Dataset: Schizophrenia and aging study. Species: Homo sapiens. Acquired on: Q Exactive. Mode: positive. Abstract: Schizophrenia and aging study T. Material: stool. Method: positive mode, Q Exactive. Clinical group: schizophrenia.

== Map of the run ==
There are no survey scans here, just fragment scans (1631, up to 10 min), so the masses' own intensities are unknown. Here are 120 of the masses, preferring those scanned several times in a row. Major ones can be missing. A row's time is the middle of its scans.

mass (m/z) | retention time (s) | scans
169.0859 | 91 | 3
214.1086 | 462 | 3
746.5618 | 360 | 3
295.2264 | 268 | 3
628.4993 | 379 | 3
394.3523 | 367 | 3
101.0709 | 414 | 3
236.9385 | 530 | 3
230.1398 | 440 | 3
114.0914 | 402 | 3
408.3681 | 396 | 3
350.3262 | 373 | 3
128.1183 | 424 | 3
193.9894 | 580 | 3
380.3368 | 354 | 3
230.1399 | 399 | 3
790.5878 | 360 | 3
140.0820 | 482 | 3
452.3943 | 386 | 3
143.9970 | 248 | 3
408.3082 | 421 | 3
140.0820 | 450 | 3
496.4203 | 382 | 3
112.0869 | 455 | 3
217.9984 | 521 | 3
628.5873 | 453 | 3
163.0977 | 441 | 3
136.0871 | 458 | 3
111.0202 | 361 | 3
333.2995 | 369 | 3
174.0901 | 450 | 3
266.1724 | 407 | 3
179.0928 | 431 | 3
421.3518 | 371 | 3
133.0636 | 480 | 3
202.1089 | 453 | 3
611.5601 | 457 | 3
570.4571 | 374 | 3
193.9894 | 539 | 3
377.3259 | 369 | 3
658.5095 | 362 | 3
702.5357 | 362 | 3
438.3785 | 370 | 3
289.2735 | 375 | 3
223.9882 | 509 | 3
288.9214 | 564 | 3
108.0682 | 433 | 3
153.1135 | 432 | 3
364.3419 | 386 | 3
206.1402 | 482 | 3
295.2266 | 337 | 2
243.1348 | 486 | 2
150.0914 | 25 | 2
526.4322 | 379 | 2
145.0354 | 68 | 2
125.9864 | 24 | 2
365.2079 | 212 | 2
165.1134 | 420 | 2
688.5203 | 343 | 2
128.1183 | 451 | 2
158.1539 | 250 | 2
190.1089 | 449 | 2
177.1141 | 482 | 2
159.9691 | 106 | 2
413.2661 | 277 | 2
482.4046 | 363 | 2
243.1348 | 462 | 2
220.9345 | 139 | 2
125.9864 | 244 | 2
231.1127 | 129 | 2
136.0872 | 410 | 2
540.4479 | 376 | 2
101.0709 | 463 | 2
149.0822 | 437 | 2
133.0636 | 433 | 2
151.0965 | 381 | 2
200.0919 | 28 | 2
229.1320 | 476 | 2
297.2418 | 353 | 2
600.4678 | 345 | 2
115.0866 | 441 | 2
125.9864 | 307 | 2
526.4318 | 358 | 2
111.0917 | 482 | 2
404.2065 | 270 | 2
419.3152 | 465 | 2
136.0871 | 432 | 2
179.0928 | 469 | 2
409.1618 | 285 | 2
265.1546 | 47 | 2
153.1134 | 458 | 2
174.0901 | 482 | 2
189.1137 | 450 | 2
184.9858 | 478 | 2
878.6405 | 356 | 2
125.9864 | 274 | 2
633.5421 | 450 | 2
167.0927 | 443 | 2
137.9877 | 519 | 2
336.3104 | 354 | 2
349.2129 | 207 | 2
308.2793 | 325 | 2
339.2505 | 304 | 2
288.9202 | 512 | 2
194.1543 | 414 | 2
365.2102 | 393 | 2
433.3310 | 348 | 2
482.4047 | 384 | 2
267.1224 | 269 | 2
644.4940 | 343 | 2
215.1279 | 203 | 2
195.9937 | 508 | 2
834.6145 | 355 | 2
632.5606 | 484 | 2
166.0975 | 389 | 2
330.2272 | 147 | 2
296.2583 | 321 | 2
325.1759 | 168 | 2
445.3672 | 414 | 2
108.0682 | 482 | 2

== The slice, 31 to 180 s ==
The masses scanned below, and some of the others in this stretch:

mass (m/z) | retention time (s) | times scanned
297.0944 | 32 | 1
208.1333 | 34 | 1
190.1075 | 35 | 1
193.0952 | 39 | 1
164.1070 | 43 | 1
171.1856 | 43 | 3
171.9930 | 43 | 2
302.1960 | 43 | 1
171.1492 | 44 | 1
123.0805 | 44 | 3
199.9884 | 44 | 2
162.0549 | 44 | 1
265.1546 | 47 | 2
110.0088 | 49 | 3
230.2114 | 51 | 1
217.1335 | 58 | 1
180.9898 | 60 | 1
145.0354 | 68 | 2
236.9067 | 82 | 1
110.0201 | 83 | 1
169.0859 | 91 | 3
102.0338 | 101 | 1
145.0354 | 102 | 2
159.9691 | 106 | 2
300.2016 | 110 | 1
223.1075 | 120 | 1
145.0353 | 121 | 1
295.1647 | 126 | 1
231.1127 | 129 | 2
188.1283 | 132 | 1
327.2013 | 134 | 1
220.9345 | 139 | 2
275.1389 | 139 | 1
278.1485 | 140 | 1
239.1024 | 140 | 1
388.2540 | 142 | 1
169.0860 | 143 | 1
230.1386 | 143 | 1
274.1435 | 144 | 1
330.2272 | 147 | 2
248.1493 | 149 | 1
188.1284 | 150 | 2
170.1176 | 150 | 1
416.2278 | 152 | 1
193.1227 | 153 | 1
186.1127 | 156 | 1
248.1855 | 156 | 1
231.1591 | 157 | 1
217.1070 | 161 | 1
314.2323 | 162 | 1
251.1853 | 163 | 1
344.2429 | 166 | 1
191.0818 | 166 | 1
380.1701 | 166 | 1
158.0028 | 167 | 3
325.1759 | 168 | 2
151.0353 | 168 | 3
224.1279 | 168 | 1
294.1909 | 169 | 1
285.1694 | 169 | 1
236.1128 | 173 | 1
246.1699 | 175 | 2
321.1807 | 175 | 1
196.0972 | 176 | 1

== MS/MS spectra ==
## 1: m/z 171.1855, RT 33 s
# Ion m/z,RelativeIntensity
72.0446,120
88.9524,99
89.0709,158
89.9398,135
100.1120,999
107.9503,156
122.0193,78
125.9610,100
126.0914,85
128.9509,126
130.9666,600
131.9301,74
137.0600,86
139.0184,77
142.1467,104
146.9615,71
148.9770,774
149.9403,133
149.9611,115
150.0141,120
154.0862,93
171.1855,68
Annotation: Likely formula C10H22N2 ([M+H]+, ion C10H23N2+). Much of the strong signal is not assigned to this ion.

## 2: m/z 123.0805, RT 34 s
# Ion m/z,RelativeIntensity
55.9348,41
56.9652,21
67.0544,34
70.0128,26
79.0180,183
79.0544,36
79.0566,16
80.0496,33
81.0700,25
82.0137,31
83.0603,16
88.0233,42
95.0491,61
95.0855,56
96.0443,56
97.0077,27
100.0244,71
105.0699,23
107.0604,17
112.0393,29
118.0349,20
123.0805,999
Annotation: Likely formula C8H10O ([M+H]+, ion C8H11O+). (p = 0.84).
Candidates for C8H10O [M+H]+, with the chance of each:
1-Phenylethanol, CC(O)c1ccccc1 0.12
2-Phenylethanol, OCCc1ccccc1 0.05
2-Methylbenzyl alcohol, Cc1ccccc1CO 0.05
other 0.78
Fragment ions:
m/z 123.0805 C8H11O+ (precursor)
m/z 105.0699 C8H9+
m/z 95.0855 C7H11+
m/z 95.0491 C6H7O+
m/z 81.0700 C6H9+
m/z 79.0544 C6H7+
m/z 79.0180 C5H3O+
m/z 67.0544 C5H7+

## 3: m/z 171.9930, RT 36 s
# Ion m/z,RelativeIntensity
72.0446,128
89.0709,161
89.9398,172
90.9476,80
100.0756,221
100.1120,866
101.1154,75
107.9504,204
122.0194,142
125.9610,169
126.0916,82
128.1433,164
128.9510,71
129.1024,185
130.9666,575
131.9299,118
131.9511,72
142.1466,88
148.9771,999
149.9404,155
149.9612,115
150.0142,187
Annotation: Likely inorganic or metal-containing ion. (p = 0.80)

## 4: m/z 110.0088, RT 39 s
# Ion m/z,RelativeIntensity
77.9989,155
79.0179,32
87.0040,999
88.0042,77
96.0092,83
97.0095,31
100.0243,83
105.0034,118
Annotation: Probably not a sample metabolite as such: magnesium adduct ion, MgC3H4NO2+. (p = 0.94)

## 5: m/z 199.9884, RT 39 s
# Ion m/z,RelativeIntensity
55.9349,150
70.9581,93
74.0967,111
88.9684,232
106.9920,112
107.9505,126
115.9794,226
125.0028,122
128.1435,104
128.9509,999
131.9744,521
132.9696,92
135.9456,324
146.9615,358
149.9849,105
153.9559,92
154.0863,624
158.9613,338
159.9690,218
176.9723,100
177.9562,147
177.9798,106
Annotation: Likely inorganic or metal-containing ion. (p = 0.80)

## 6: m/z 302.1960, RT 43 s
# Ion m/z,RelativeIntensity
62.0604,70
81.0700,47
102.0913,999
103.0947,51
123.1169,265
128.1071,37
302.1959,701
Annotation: Tentatively CC1(C)CC(OC(=O)CCC(=O)O)CC(C)(C)N1CCO (C15H27NO5, [M+H]+). (p = 0.66).
Candidates for C15H27NO5 [M+H]+, with the chance of each:
CC1(C)CC(OC(=O)CCC(=O)O)CC(C)(C)N1CCO 0.66
CC1(C)CC(O)CC(C)(C)N1CCOC(=O)CCC(=O)O 0.05
CCON1C(C)(C)CC(OC(=O)CCC(=O)O)CC1(C)C 0.04
CC(O)N1C(C)(C)CC(OC(=O)CCC(=O)O)CC1(C)C 0.03
other 0.22
Fragment ions:
m/z 302.1959 C15H28NO5+ (precursor)
m/z 123.1169 C9H15+
m/z 102.0913 C5H12NO+
m/z 81.0700 C6H9+
m/z 62.0604 C2H8NO+

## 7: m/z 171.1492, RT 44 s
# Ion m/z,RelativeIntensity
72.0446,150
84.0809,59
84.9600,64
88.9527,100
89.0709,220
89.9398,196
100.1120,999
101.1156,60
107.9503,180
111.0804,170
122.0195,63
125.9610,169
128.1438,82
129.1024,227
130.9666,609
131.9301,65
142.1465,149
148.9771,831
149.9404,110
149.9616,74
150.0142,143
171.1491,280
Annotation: Likely formula C9H18N2O ([M+H]+, ion C9H19N2O+). Much of the strong signal is not assigned to this ion.

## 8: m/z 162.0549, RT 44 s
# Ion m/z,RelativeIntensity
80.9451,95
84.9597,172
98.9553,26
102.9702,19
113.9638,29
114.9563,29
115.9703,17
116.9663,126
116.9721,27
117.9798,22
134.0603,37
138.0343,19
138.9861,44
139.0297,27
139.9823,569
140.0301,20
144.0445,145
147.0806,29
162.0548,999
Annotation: Probably not a sample metabolite as such: magnesium adduct ion, MgC3H12N3OS+. (p = 0.56)

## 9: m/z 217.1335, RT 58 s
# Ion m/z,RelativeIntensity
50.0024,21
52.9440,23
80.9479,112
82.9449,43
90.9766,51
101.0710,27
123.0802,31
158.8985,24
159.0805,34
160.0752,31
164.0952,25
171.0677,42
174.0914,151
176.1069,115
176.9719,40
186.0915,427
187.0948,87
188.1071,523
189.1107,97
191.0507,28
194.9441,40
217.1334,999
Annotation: Likely formula C13H16N2O ([M+H]+, ion C13H17N2O+). (p = 0.98).
Candidates for C13H16N2O [M+H]+, with the chance of each:
CC1c2c(O)ccc3[nH]cc(c23)CCN1C 0.33
COc1ccc2[nH]cc3c2c1CN(C)CC3 (in silico) 0.04
other 0.63
Fragment ions:
m/z 217.1334 C13H17N2O+ (precursor)
m/z 188.1071 C12H14NO+
m/z 186.0915 C12H12NO+
m/z 176.1069 C11H14NO+
m/z 174.0914 C11H12NO+
m/z 160.0752 C10H10NO+
m/z 159.0805 C11H11O+
m/z 123.0802 C8H11O+
m/z 101.0710 C4H9N2O+
m/z 50.0024 C3N+

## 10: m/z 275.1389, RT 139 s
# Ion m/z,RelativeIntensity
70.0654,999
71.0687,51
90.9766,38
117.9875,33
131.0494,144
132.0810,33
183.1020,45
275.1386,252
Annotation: Likely formula C15H18N2O3 ([M+H]+, ion C15H19N2O3+). (p = 0.88). Likely class: Carboxylic acids and derivatives.
Candidates for C15H18N2O3 [M+H]+, with the chance of each:
O=C(O)C1Cc2ccccc2CN1C(=O)C1CCCN1 0.16
O=C(O)C1CN(C(=O)C2CCCN2)Cc2ccccc21 0.03
other 0.81
Fragment ions:
m/z 275.1386 C15H19N2O3+ (precursor)
m/z 183.1020 C10H15O3+
m/z 131.0494 C9H7O+
m/z 70.0654 C4H8N+

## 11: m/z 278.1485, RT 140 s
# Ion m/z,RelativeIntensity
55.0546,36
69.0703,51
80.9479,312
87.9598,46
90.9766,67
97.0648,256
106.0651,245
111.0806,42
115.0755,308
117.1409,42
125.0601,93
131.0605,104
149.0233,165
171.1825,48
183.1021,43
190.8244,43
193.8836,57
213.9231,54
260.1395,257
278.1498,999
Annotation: Low-mass fragments fit 131.0605 C8H7N2+, 125.0601 C7H9O2+, 115.0755 C6H11O2+, 111.0806 C7H11O+, 106.0651 C7H8N+, 97.0648 C6H9O+, 69.0703 C5H9+, 55.0546 C4H7+.

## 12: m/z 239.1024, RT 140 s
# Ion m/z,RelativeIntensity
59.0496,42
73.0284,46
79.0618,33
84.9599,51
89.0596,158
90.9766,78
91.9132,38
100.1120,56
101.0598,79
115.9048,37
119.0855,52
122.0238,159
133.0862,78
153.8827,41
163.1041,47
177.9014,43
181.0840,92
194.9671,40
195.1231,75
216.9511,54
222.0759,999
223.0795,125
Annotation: Composition C11H15N2O4+; not identified further. (p = 0.98).
Fragment ions:
m/z 222.0759 C11H12NO4+
m/z 122.0238 C6H4NO2+
m/z 119.0855 C9H11+
m/z 101.0598 C5H9O2+
m/z 89.0596 C4H9O2+
m/z 73.0284 C3H5O2+
m/z 59.0496 C3H7O+

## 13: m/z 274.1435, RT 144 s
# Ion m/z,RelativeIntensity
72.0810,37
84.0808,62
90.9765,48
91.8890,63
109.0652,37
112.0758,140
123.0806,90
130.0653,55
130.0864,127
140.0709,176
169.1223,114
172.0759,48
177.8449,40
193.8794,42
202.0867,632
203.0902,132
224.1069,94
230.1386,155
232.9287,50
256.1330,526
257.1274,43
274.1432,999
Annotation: Likely formula C16H19NO3 ([M+H]+, ion C16H20NO3+). (p = 0.75). Likely class: Quinolines and derivatives.
Candidates, with the chance of each:
Edulinine, COc1c(CC(O)C(C)(C)O)c(=O)n(C)c2ccccc12 as [M+H-H2O]+ 0.08
Orijanone, COc1c(CC(=O)C(C)C)c(=O)n(C)c2ccccc12 as [M+H]+ 0.07
COc1c2c(nc3c(C)cccc13)OC(C(C)(C)O)C2 as [M+H]+ (in silico) 0.04
COc1c(CC2OC2(C)C)c(=O)n(C)c2ccccc12 as [M+H]+ 0.04
other 0.77
Fragment ions:
m/z 274.1432 C16H20NO3+ (precursor)
m/z 256.1330 C16H18NO2+
m/z 224.1069 C15H14NO+
m/z 202.0867 C12H12NO2+
m/z 172.0759 C11H10NO+
m/z 169.1223 C10H17O2+
m/z 140.0709 C7H10NO2+
m/z 130.0864 C6H12NO2+
m/z 130.0653 C9H8N+
m/z 123.0806 C8H11O+
m/z 112.0758 C6H10NO+
m/z 109.0652 C7H9O+
m/z 84.0808 C5H10N+
m/z 72.0810 C4H10N+

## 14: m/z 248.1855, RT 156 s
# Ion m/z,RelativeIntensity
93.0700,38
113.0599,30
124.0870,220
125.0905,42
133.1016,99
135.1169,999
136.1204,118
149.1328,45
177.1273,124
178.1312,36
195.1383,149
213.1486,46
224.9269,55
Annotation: Likely formula C12H22O4 ([M+NH4]+, ion C12H26NO4+). (p = 0.96).
Fragment ions:
m/z 213.1486 C12H21O3+
m/z 195.1383 C12H19O2+
m/z 177.1273 C12H17O+
m/z 149.1328 C11H17+
m/z 135.1169 C10H15+
m/z 133.1016 C10H13+

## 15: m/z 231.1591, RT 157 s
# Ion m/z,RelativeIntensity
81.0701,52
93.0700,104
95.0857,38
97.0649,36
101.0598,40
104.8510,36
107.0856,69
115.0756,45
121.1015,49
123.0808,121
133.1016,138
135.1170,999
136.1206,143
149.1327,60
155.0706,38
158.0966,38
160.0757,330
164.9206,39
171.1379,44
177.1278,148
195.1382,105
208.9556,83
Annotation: Comes out with scan 14, and together they fit one molecule, C12H22O4, as [M+NH4]+ there and [M+H]+ here. The ion is then C12H23O4+.
Fragment ions:
m/z 195.1382 C12H19O2+
m/z 177.1278 C12H17O+
m/z 171.1379 C10H19O2+
m/z 149.1327 C11H17+
m/z 135.1170 C10H15+
m/z 133.1016 C10H13+
m/z 123.0808 C8H11O+
m/z 121.1015 C9H13+
m/z 115.0756 C6H11O2+
m/z 107.0856 C8H11+
m/z 101.0598 C5H9O2+
m/z 93.0700 C7H9+
m/z 81.0701 C6H9+

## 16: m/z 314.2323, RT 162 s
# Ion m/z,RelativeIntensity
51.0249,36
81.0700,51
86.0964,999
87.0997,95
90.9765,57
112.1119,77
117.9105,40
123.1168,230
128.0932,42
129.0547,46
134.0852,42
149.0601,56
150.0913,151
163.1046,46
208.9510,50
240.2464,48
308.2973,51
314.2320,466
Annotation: Composition C17H32NO4+; not identified further. (p = 0.96).
Fragment ions:
m/z 314.2320 C17H32NO4+ (precursor)
m/z 150.0913 C9H12NO+
m/z 149.0601 C9H9O2+
m/z 129.0547 C6H9O3+
m/z 123.1168 C9H15+
m/z 112.1119 C7H14N+
m/z 86.0964 C5H12N+
m/z 81.0700 C6H9+

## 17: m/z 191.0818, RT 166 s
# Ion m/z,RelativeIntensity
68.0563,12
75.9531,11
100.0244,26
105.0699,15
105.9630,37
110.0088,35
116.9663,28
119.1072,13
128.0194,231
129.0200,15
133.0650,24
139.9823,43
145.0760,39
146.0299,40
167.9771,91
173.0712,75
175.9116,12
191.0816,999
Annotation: Composition C10H11N2O2+; not identified further. May be an in-source fragment.

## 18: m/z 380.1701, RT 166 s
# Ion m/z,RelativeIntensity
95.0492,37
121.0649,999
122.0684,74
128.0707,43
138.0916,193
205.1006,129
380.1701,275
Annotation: Ion formula probably C19H26NO7+. (p = 0.88).
Fragment ions:
m/z 380.1701 C19H26NO7+ (precursor)
m/z 205.1006 C16H13+
m/z 138.0916 C8H12NO+
m/z 128.0707 C6H10NO2+
m/z 121.0649 C8H9O+

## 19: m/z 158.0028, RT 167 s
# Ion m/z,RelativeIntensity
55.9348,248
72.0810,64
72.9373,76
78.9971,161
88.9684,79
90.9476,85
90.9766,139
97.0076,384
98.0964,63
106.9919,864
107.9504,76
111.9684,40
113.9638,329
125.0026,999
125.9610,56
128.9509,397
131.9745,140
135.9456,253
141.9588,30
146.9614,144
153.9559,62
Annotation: No annotation.

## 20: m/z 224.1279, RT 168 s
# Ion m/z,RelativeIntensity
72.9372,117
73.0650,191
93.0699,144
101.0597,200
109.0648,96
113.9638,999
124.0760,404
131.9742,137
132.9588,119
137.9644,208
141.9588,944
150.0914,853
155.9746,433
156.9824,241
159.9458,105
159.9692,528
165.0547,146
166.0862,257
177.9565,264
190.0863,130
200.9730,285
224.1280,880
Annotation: Composition C12H18NO3+; not identified further. Much of the strong signal is not assigned to this ion.

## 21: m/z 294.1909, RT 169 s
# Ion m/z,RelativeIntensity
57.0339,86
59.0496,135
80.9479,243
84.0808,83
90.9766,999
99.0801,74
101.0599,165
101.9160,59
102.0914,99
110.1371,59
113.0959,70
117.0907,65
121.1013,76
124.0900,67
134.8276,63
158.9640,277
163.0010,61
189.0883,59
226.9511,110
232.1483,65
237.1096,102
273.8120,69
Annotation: Ion formula probably C13H28NO6+. This spectrum alone may not be enough to confirm it. Much of the strong signal is not assigned to this ion.

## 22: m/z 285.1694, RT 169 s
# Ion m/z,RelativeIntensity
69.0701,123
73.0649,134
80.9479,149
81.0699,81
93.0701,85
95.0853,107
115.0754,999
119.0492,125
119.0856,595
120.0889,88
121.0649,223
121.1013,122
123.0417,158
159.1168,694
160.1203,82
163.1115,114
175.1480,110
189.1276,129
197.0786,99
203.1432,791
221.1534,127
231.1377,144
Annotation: Likely formula C15H24O5 ([M+H]+, ion C15H25O5+). (p = 0.74).
Fragment ions:
m/z 231.1377 C15H19O2+
m/z 221.1534 C14H21O2+
m/z 203.1432 C14H19O+
m/z 189.1276 C13H17O+
m/z 175.1480 C13H19+
m/z 163.1115 C11H15O+
m/z 159.1168 C12H15+
m/z 121.1013 C9H13+
m/z 121.0649 C8H9O+
m/z 119.0856 C9H11+
m/z 119.0492 C8H7O+
m/z 115.0754 C6H11O2+
m/z 95.0853 C7H11+
m/z 93.0701 C7H9+
m/z 81.0699 C6H9+
m/z 73.0649 C4H9O+
m/z 69.0701 C5H9+

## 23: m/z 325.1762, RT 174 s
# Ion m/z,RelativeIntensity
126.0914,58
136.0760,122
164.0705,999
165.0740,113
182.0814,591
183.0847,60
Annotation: Ion formula probably C16H25N2O5+. This ion alone may not settle the call. (p = 0.57).
Fragment ions:
m/z 182.0814 C9H12NO3+
m/z 164.0705 C9H10NO2+
m/z 136.0760 C8H10NO+
m/z 126.0914 C7H12NO+

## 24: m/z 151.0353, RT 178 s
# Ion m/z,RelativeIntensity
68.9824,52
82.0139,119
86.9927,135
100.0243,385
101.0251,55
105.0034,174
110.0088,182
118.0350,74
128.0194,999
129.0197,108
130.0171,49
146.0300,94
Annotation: Probably not a sample metabolite as such: magnesium adduct ion, MgC5H7N2O2+. (p = 0.79)

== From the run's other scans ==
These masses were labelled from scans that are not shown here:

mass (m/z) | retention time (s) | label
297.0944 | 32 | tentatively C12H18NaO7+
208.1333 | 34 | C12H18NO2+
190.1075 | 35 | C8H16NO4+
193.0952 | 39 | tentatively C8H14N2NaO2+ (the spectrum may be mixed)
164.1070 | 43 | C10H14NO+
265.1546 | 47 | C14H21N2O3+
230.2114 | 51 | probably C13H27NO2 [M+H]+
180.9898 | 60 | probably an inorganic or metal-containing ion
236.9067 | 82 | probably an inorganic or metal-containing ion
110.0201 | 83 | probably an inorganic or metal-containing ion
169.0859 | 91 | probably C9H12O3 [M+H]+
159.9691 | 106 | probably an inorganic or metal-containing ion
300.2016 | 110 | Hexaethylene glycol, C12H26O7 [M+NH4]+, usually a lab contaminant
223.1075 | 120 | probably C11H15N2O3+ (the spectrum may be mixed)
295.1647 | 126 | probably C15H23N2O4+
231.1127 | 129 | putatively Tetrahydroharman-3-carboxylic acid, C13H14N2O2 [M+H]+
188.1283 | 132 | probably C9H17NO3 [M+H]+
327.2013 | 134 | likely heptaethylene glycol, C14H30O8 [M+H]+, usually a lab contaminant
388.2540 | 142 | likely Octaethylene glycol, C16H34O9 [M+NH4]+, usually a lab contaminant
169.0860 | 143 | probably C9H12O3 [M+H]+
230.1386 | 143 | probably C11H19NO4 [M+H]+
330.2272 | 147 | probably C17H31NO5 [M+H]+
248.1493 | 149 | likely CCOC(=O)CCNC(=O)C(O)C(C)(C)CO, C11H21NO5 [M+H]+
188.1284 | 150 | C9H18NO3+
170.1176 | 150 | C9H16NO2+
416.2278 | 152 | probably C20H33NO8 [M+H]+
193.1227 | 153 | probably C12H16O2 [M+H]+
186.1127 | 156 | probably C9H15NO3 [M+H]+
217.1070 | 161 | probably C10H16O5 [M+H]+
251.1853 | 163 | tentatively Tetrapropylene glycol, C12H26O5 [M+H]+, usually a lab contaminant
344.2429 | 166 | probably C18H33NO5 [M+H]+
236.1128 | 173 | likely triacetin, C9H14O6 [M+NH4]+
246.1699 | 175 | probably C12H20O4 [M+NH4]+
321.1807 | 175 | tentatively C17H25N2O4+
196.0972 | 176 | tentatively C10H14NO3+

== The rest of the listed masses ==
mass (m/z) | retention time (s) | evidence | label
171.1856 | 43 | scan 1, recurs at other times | probably C10H22N2 [M+H]+ (the spectrum may be mixed) (perhaps background, or a peak's tail)
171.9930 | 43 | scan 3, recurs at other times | probably an inorganic or metal-containing ion (perhaps background, or a peak's tail)
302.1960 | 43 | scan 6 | tentatively CC1(C)CC(OC(=O)CCC(=O)O)CC(C)(C)N1CCO, C15H27NO5 [M+H]+, usually a lab contaminant
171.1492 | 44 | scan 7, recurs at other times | probably C9H18N2O [M+H]+ (the spectrum may be mixed) (perhaps background, or a peak's tail)
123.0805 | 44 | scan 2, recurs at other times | probably C8H10O [M+H]+ (perhaps background, or a peak's tail)
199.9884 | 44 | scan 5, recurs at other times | probably an inorganic or metal-containing ion (perhaps background, or a peak's tail)
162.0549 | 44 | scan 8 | probably a magnesium adduct ion
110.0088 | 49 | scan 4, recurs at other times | probably a magnesium adduct ion (perhaps background, or a peak's tail)
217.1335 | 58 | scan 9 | probably C13H16N2O [M+H]+
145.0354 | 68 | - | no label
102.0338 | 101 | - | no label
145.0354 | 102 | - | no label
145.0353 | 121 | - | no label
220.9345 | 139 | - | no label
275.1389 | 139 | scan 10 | probably C15H18N2O3 [M+H]+
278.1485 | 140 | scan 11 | no label
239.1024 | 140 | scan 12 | C11H15N2O4+
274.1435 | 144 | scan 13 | probably C16H19NO3 [M+H]+
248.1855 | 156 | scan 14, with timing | probably [M+NH4]+ of the molecule that gives 231.1591 (C12H22O4)
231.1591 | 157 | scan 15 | probably C12H22O4 [M+H]+
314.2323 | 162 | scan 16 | C17H32NO4+
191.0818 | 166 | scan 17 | probably C10H11N2O2+
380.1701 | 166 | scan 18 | tentatively C19H26NO7+
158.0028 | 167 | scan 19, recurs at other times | no label (perhaps background, or a peak's tail)
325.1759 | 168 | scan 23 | tentatively C16H25N2O5+
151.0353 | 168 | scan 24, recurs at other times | probably a magnesium adduct ion (perhaps background, or a peak's tail)
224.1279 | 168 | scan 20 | probably C12H18NO3+ (the spectrum may be mixed)
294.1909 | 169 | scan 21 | tentatively C13H28NO6+ (the spectrum may be mixed)
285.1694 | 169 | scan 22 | probably C15H24O5 [M+H]+

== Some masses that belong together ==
- At 157 s, 2 masses probably come from one molecule, C12H22O4: 231.1591 [M+H]+ and 248.1855 [M+NH4]+.